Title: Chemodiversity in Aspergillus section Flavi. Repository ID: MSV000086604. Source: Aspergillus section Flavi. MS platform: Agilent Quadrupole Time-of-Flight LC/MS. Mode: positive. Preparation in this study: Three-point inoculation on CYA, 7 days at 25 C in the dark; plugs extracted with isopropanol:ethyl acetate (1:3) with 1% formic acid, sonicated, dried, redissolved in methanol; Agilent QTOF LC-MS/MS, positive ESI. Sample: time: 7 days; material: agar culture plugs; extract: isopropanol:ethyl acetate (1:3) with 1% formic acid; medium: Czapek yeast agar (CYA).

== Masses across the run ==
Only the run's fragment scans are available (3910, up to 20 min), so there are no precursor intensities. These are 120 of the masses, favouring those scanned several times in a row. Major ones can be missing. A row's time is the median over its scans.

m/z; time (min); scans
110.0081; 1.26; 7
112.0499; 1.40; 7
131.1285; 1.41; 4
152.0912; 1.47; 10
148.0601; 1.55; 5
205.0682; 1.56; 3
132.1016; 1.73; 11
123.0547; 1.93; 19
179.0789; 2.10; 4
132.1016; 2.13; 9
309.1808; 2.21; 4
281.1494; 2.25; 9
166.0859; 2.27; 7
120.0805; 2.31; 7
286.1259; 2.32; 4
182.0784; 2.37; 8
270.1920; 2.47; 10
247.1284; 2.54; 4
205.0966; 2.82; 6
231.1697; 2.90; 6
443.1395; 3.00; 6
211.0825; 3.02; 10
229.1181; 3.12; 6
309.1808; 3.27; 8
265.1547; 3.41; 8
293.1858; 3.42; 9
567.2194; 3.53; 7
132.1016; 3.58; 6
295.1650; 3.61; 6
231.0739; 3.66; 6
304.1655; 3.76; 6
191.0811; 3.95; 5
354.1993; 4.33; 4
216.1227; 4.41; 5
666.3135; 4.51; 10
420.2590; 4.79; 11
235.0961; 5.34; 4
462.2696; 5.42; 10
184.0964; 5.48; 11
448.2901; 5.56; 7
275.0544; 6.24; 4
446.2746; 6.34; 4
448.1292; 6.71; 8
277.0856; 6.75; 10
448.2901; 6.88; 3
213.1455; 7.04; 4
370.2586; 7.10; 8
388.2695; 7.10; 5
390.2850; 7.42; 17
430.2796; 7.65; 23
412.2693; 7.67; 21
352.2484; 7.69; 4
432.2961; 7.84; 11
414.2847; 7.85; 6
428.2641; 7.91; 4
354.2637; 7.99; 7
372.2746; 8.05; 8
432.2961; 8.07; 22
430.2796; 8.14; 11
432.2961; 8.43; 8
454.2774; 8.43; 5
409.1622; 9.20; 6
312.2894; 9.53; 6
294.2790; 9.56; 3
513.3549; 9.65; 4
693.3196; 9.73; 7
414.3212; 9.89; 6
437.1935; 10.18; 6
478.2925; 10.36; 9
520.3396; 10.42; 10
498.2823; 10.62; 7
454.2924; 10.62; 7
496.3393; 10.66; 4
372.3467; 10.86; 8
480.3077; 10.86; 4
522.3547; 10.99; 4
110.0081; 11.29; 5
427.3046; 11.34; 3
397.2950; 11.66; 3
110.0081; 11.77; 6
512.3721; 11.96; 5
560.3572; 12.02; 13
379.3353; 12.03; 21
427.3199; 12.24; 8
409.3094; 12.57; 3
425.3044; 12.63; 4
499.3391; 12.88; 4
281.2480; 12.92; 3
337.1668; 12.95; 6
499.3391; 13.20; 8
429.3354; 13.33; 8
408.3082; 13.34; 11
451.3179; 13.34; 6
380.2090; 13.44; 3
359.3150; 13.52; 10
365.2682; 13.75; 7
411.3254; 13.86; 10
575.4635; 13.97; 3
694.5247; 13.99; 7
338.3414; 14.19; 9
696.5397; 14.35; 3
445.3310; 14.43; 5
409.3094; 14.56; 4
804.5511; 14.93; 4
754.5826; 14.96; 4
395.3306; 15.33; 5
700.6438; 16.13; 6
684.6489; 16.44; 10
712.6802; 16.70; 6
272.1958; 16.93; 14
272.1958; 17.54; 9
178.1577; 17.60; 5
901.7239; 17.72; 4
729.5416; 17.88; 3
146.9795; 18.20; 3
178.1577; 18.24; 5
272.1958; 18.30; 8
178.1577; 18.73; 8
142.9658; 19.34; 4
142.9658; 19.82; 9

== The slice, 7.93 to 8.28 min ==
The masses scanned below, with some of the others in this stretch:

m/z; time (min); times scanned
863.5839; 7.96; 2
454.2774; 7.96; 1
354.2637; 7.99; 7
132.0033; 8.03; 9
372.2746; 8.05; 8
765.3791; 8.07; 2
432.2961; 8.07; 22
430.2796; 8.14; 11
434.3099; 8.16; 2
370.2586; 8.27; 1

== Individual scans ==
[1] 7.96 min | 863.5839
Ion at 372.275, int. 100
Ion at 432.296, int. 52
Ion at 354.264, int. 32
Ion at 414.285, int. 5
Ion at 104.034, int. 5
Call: Ion formula probably C44H83N2O14+. Another ion of the same compound would help confirm this. Estimated probability 0.70.

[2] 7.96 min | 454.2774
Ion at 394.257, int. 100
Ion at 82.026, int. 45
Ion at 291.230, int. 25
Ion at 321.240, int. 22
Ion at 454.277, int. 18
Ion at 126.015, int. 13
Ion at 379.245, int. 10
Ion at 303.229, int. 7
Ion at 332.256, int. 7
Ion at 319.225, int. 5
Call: Precursor loses C2H4O2 to 394.257. Assigned product ions: 379.245 C20H36NaO5+, 303.229 C18H32NaO2+, 126.015 C3H5NNaO3+, 82.026 C2H5NNaO+. [M+Na]+ of C22H41NO7; a weak lead is Sphingofungin C, CCCCCCC(O)CCCCCCC=CC(OC(C)=O)C(O)C(O)C(N)C(=O)O or something close to it. Estimated probability 0.51. Class: Fatty Acyls.
Candidates for C22H41NO7 [M+Na]+, with the chance of each: Sphingofungin C, CCCCCCC(O)CCCCCCC=CC(OC(C)=O)C(O)C(O)C(N)C(=O)O 0.39; 4-acetyloxy-2-amino-3,5,14-trihydroxyicos-6-enoic acid, CCCCCCC(O)CCCCCCC=CC(O)C(OC(C)=O)C(O)C(N)C(=O)O 0.06; something else 0.55

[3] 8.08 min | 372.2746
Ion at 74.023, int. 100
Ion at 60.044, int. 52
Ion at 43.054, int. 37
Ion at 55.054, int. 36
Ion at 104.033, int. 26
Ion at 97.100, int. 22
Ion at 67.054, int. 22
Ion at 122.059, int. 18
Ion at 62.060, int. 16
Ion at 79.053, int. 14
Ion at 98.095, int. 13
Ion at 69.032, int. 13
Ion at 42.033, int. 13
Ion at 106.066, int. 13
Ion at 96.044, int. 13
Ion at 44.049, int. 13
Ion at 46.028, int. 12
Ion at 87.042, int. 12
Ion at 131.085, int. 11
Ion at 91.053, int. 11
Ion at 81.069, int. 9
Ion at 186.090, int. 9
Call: Fragments: 131.085 C10H11+, 97.100 C7H13+, 79.053 C6H7+, 67.054 C5H7+, 55.054 C4H7+, 43.054 C3H7+. Ion formula probably C20H38NO5+. Estimated probability 0.66.

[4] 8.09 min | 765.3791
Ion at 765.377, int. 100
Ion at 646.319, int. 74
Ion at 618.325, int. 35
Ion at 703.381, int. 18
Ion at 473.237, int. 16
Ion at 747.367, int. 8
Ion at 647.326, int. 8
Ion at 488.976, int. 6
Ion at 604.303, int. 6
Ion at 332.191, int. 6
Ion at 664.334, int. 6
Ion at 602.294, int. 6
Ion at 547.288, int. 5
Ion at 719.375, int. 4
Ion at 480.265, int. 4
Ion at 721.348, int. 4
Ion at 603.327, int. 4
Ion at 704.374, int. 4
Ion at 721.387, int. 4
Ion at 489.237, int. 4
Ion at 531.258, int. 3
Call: Precursor loses H2O to 747.367. Peaks explained: 747.367 C37H52N6NaO9+, 721.387 C36H54N6NaO8+, 719.375 C36H52N6NaO8+, 664.334 C35H46N5O8+. Ion formula probably C37H54N6NaO10+. Estimated probability 0.51.

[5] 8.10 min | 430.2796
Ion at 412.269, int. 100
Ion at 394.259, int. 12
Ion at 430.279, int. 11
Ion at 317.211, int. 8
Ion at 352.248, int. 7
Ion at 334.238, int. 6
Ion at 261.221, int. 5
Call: Precursor loses H2O to 412.269, 2 H2O to 394.259. Ion C22H40NO7+, likely [M+H]+ of C22H39NO7; structure open. A better scan would help confirm this. Estimated probability 0.85.
Candidates for C22H39NO7 [M+H]+, with the chance of each: CCCCCCC(=O)CCCCCCC=CC(OC(C)=O)C(O)C(O)C(N)C(=O)O (in silico) 0.09; CCCCCCC(=O)CCCCCCC=CC(O)C(OC(C)=O)C(O)C(N)C(=O)O (in silico) 0.03; something else 0.88

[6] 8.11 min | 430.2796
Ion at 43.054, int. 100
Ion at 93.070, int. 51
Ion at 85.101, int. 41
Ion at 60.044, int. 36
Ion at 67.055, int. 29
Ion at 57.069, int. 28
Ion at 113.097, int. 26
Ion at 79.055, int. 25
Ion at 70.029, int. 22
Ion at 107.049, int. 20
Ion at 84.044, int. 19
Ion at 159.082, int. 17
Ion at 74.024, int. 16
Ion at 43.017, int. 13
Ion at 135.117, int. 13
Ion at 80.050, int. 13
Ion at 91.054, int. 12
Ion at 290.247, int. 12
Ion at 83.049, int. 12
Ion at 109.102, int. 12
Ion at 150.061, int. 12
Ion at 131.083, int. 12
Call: Peaks explained: 93.070 C7H9+, 43.054 C3H7+. Ion C22H40NO7+, likely [M+H]+ of C22H39NO7; structure open. Estimated probability 0.85.

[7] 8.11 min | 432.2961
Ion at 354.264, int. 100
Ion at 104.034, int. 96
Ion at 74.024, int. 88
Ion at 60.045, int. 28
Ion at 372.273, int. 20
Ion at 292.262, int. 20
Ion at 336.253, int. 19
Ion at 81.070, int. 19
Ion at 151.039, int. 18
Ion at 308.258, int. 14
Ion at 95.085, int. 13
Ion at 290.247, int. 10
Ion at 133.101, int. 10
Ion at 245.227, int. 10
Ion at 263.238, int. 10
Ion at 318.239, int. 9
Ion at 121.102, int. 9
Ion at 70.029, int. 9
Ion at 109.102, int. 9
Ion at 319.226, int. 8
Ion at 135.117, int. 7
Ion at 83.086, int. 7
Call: Precursor loses C2H4O2 to 372.273. Fragment formulas: 372.273 C20H38NO5+, 354.264 C20H36NO4+, 292.262 C19H34NO+, 104.034 C3H6NO3+, 74.024 C2H4NO2+, 60.045 C2H6NO+. Ion C22H42NO7+, likely [M+H]+ of C22H41NO7; structure open. Estimated probability 0.92.
Candidates for C22H41NO7 [M+H]+, with the chance of each: Sphingofungin C, CCCCCCC(O)CCCCCCC=CC(OC(C)=O)C(O)C(O)C(N)C(=O)O 0.21; 4-acetyloxy-2-amino-3,5,14-trihydroxyicos-6-enoic acid, CCCCCCC(O)CCCCCCC=CC(O)C(OC(C)=O)C(O)C(N)C(=O)O 0.04; something else 0.75

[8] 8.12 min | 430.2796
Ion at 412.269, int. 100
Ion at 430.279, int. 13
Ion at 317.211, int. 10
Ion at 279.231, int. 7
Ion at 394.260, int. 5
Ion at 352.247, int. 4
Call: Precursor loses H2O to 412.269. Ion C22H40NO7+, likely [M+H]+ of C22H39NO7; structure open. A better scan would help confirm this. Estimated probability 0.87.
Candidates for C22H39NO7 [M+H]+, with the chance of each: CCCCCCC(=O)CCCCCCC=CC(OC(C)=O)C(O)C(O)C(N)C(=O)O (in silico) 0.10; CCCCCCC(=O)CCCCCCC=CC(O)C(OC(C)=O)C(O)C(N)C(=O)O (in silico) 0.04; something else 0.86

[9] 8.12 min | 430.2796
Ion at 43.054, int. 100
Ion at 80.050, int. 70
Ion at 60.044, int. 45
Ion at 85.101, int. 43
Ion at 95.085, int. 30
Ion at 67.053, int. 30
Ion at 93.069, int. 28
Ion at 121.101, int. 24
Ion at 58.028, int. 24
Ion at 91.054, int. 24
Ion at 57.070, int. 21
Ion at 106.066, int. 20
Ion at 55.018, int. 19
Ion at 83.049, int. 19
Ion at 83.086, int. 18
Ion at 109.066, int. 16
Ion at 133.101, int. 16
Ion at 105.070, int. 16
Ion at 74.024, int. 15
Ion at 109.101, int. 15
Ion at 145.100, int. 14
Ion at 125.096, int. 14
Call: Peaks explained: 95.085 C7H11+, 85.101 C6H13+, 80.050 C5H6N+, 67.053 C5H7+, 60.044 C2H6NO+, 43.054 C3H7+. Ion formula probably C22H40NO7+. Estimated probability 0.80.

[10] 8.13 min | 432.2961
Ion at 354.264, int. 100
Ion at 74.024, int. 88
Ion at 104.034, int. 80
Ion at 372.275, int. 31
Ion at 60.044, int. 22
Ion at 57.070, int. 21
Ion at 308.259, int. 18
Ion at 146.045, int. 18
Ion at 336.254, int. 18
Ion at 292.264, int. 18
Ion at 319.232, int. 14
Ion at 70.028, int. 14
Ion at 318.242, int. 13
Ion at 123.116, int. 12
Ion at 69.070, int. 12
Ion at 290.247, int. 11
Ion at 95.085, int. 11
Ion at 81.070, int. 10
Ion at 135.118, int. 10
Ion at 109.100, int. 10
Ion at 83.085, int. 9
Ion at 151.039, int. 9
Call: Precursor loses C2H4O2 to 372.275. Assigned ions: 372.275 C20H38NO5+, 354.264 C20H36NO4+, 104.034 C3H6NO3+, 74.024 C2H4NO2+. Ion C22H42NO7+, likely [M+H]+ of C22H41NO7; structure open. Estimated probability 0.91.
Candidates for C22H41NO7 [M+H]+, with the chance of each: Sphingofungin C, CCCCCCC(O)CCCCCCC=CC(OC(C)=O)C(O)C(O)C(N)C(=O)O 0.21; 4-acetyloxy-2-amino-3,5,14-trihydroxyicos-6-enoic acid, CCCCCCC(O)CCCCCCC=CC(O)C(OC(C)=O)C(O)C(N)C(=O)O 0.04; something else 0.75

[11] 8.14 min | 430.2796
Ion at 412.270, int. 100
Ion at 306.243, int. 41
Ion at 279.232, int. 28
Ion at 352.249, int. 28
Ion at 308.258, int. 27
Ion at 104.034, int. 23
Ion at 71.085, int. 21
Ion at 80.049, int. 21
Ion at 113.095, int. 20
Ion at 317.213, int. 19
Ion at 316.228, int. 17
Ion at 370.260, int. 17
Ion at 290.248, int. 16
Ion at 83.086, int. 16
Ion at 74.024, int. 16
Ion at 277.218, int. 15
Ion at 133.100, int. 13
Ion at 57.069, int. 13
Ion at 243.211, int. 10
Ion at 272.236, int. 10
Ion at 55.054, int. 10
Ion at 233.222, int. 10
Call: Assigned ions: 308.258 C19H34NO2+, 306.243 C19H32NO2+. Ion C22H40NO7+, likely [M+H]+ of C22H39NO7; structure open.

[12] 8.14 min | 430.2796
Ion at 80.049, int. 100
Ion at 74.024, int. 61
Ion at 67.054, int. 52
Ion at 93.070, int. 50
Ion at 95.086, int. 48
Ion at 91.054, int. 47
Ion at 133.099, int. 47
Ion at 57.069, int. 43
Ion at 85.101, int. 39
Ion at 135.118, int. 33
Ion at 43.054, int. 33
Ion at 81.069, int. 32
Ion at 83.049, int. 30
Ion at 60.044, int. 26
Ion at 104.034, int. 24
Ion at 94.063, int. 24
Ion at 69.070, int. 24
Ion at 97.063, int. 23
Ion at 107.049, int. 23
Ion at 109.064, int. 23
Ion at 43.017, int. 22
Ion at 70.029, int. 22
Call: Ion C22H40NO7+, likely [M+H]+ of C22H39NO7; structure open. A better scan would help confirm this. Estimated probability 0.91.
Candidates for C22H39NO7 [M+H]+, with the chance of each: CCCCCCC(=O)CCCCCCC=CC(OC(C)=O)C(O)C(O)C(N)C(=O)O (in silico) 0.08; CCCCCCC(=O)CCCCCCC=CC(O)C(OC(C)=O)C(O)C(N)C(=O)O (in silico) 0.03; something else 0.89

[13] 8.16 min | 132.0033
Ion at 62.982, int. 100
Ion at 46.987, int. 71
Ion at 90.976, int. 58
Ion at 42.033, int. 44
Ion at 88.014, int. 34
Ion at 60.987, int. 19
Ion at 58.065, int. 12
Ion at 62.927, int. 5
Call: Reads as inorganic or metal-containing ion. Estimated probability 0.80.

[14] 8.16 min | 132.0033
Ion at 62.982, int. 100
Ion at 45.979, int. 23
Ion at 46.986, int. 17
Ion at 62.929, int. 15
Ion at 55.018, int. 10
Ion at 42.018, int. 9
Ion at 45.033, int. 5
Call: Reads as inorganic or metal-containing ion. Estimated probability 0.80.

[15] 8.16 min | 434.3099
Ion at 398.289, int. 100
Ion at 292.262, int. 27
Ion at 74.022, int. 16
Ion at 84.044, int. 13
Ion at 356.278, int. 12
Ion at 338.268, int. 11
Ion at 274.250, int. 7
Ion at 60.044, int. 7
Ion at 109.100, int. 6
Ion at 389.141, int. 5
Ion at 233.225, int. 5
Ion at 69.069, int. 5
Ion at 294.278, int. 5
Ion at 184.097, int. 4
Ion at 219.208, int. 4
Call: Fragment formulas: 398.289 C22H40NO5+, 356.278 C20H38NO4+, 338.268 C20H36NO3+, 292.262 C19H34NO+, 84.044 C4H6NO+, 60.044 C2H6NO+. Ion formula probably C22H44NO7+. Estimated probability 0.79.

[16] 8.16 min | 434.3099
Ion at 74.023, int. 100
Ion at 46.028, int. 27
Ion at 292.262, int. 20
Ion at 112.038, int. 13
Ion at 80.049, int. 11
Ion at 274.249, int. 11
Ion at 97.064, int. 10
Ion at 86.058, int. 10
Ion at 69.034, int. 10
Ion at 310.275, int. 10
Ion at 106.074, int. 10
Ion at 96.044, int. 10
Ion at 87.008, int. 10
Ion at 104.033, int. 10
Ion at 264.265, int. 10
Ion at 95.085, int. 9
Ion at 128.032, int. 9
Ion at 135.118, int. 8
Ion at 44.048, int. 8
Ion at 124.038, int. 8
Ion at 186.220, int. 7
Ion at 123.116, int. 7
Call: Ion formula probably C22H44NO7+. A better scan would help confirm this. Estimated probability 0.77.

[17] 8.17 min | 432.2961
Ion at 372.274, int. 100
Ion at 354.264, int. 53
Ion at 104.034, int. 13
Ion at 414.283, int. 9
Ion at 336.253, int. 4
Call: Precursor loses C2H4O2 to 372.274. Ion C22H42NO7+, likely [M+H]+ of C22H41NO7; structure open. A better scan would help confirm this. Estimated probability 0.91.
Candidates for C22H41NO7 [M+H]+, with the chance of each: Sphingofungin C, CCCCCCC(O)CCCCCCC=CC(OC(C)=O)C(O)C(O)C(N)C(=O)O 0.17; 4-acetyloxy-2-amino-3,5,14-trihydroxyicos-6-enoic acid, CCCCCCC(O)CCCCCCC=CC(O)C(OC(C)=O)C(O)C(N)C(=O)O 0.05; something else 0.78

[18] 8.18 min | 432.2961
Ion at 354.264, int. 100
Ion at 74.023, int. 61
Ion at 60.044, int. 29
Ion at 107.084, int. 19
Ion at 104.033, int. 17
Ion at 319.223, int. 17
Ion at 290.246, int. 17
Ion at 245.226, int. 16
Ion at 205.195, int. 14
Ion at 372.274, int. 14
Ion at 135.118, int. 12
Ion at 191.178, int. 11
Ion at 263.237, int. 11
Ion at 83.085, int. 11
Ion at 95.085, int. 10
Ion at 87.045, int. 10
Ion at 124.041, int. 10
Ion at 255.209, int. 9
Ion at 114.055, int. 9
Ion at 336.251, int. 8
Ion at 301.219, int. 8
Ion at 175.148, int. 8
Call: Precursor loses C2H4O2 to 372.274. Peaks explained: 354.264 C20H36NO4+, 74.023 C2H4NO2+, 60.044 C2H6NO+. Ion C22H42NO7+, likely [M+H]+ of C22H41NO7; structure open. Estimated probability 0.87.
Candidates for C22H41NO7 [M+H]+, with the chance of each: Sphingofungin C, CCCCCCC(O)CCCCCCC=CC(OC(C)=O)C(O)C(O)C(N)C(=O)O 0.21; 4-acetyloxy-2-amino-3,5,14-trihydroxyicos-6-enoic acid, CCCCCCC(O)CCCCCCC=CC(O)C(OC(C)=O)C(O)C(N)C(=O)O 0.04; something else 0.75

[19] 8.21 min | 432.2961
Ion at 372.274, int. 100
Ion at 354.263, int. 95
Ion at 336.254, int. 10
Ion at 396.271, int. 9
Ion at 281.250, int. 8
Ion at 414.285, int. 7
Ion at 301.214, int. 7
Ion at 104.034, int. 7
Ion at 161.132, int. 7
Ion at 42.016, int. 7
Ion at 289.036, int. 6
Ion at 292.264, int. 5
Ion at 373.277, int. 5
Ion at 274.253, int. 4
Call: Precursor loses C2H4O2 to 372.274. Ion C22H42NO7+, likely [M+H]+ of C22H41NO7; structure open. Estimated probability 0.89. Class: Fatty Acyls. A better scan would help confirm this.
Candidates for C22H41NO7 [M+H]+, with the chance of each: 4-acetyloxy-2-amino-3,5,14-trihydroxyicos-6-enoic acid, CCCCCCC(O)CCCCCCC=CC(O)C(OC(C)=O)C(O)C(N)C(=O)O 0.13; Sphingofungin C, CCCCCCC(O)CCCCCCC=CC(OC(C)=O)C(O)C(O)C(N)C(=O)O 0.06; something else 0.81

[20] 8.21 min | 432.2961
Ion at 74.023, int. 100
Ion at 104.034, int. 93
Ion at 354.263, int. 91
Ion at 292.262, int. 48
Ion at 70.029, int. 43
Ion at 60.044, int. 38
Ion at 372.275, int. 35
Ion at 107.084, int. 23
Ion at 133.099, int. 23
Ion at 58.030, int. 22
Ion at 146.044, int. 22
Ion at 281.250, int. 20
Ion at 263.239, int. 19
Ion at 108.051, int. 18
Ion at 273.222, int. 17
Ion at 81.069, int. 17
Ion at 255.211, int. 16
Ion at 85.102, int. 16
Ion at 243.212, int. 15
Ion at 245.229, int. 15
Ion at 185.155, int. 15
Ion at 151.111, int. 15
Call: Precursor loses C2H4O2 to 372.275. Assigned product ions: 104.034 C3H6NO3+, 74.023 C2H4NO2+. Ion C22H42NO7+, likely [M+H]+ of C22H41NO7; structure open. Estimated probability 0.87.
Candidates for C22H41NO7 [M+H]+, with the chance of each: Sphingofungin C, CCCCCCC(O)CCCCCCC=CC(OC(C)=O)C(O)C(O)C(N)C(=O)O 0.21; 4-acetyloxy-2-amino-3,5,14-trihydroxyicos-6-enoic acid, CCCCCCC(O)CCCCCCC=CC(O)C(OC(C)=O)C(O)C(N)C(=O)O 0.04; something else 0.75

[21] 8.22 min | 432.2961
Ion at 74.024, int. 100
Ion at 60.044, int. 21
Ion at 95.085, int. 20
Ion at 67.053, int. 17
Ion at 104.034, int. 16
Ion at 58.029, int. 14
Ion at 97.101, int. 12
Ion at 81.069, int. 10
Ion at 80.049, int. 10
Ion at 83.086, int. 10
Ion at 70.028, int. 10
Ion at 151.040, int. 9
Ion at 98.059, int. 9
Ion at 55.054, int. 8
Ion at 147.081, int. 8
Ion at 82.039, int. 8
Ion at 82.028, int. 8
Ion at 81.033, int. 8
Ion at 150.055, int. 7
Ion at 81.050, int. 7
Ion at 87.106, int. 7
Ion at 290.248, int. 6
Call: Assigned ions: 74.024 C2H4NO2+, 60.044 C2H6NO+. Ion C22H42NO7+, likely [M+H]+ of C22H41NO7; structure open. Estimated probability 0.92.
Candidates for C22H41NO7 [M+H]+, with the chance of each: Sphingofungin C, CCCCCCC(O)CCCCCCC=CC(OC(C)=O)C(O)C(O)C(N)C(=O)O 0.18; 4-acetyloxy-2-amino-3,5,14-trihydroxyicos-6-enoic acid, CCCCCCC(O)CCCCCCC=CC(O)C(OC(C)=O)C(O)C(N)C(=O)O 0.06; something else 0.76

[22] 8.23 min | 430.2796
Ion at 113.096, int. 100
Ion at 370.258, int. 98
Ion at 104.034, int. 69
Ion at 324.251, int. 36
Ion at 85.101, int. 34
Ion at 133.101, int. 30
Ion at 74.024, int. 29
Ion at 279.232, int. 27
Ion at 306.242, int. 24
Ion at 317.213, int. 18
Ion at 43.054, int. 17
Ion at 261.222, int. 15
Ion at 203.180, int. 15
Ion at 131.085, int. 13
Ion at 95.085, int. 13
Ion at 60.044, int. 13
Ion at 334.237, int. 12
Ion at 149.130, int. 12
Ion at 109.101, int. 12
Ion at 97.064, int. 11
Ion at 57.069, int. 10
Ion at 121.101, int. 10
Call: Fragment formulas: 370.258 C20H36NO5+, 324.251 C19H34NO3+, 113.096 C7H13O+, 104.034 C3H6NO3+. Ion C22H40NO7+, likely [M+H]+ of C22H39NO7; structure open. Estimated probability 0.92.
Candidates for C22H39NO7 [M+H]+, with the chance of each: CCCCCCC(=O)CCCCCCC=CC(OC(C)=O)C(O)C(O)C(N)C(=O)O (in silico) 0.11; CCCCCCC(=O)CCCCCCC=CC(O)C(OC(C)=O)C(O)C(N)C(=O)O (in silico) 0.04; something else 0.85

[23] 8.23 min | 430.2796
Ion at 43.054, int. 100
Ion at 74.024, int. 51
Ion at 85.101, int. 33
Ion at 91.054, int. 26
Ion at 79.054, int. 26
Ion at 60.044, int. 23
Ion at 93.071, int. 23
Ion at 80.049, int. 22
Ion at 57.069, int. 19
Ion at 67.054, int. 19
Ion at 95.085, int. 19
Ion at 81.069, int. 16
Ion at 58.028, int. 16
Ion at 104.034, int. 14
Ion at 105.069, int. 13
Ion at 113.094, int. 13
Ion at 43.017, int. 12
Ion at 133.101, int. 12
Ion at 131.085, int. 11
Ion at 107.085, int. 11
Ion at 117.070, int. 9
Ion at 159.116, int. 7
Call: Assigned product ions: 91.054 C7H7+, 85.101 C6H13+, 74.024 C2H4NO2+, 43.054 C3H7+. Ion C22H40NO7+, likely [M+H]+ of C22H39NO7; structure open. Estimated probability 0.88.

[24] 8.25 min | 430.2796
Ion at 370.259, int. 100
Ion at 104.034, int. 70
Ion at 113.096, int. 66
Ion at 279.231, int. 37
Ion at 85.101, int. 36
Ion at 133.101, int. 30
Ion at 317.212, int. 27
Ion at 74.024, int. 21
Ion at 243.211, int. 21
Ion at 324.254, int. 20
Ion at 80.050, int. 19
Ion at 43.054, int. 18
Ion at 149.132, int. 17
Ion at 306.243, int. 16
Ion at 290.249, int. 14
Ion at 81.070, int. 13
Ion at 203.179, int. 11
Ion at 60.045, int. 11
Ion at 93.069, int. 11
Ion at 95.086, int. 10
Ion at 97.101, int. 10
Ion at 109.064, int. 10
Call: Fragments: 370.259 C20H36NO5+, 279.231 C18H31O2+, 113.096 C7H13O+, 104.034 C3H6NO3+. Ion C22H40NO7+, likely [M+H]+ of C22H39NO7; structure open. Estimated probability 0.93.
Candidates for C22H39NO7 [M+H]+, with the chance of each: CCCCCCC(=O)CCCCCCC=CC(OC(C)=O)C(O)C(O)C(N)C(=O)O (in silico) 0.11; CCCCCCC(=O)CCCCCCC=CC(O)C(OC(C)=O)C(O)C(N)C(=O)O (in silico) 0.04; something else 0.85

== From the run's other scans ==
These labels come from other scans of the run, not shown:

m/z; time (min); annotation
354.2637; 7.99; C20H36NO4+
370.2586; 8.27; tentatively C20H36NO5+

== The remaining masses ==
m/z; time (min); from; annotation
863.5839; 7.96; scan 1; tentatively C44H83N2O14+
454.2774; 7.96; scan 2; tentatively Sphingofungin C or an isomer, C22H41NO7 [M+Na]+
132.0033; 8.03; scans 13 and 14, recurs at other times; probably an inorganic or metal-containing ion (perhaps background, or a peak's tail)
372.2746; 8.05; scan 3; tentatively C20H38NO5+
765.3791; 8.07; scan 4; tentatively C37H54N6NaO10+
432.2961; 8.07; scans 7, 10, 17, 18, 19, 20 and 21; probably C22H41NO7 [M+H]+
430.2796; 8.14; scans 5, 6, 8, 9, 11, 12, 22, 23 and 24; probably C22H39NO7 [M+H]+
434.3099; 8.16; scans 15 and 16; tentatively C22H44NO7+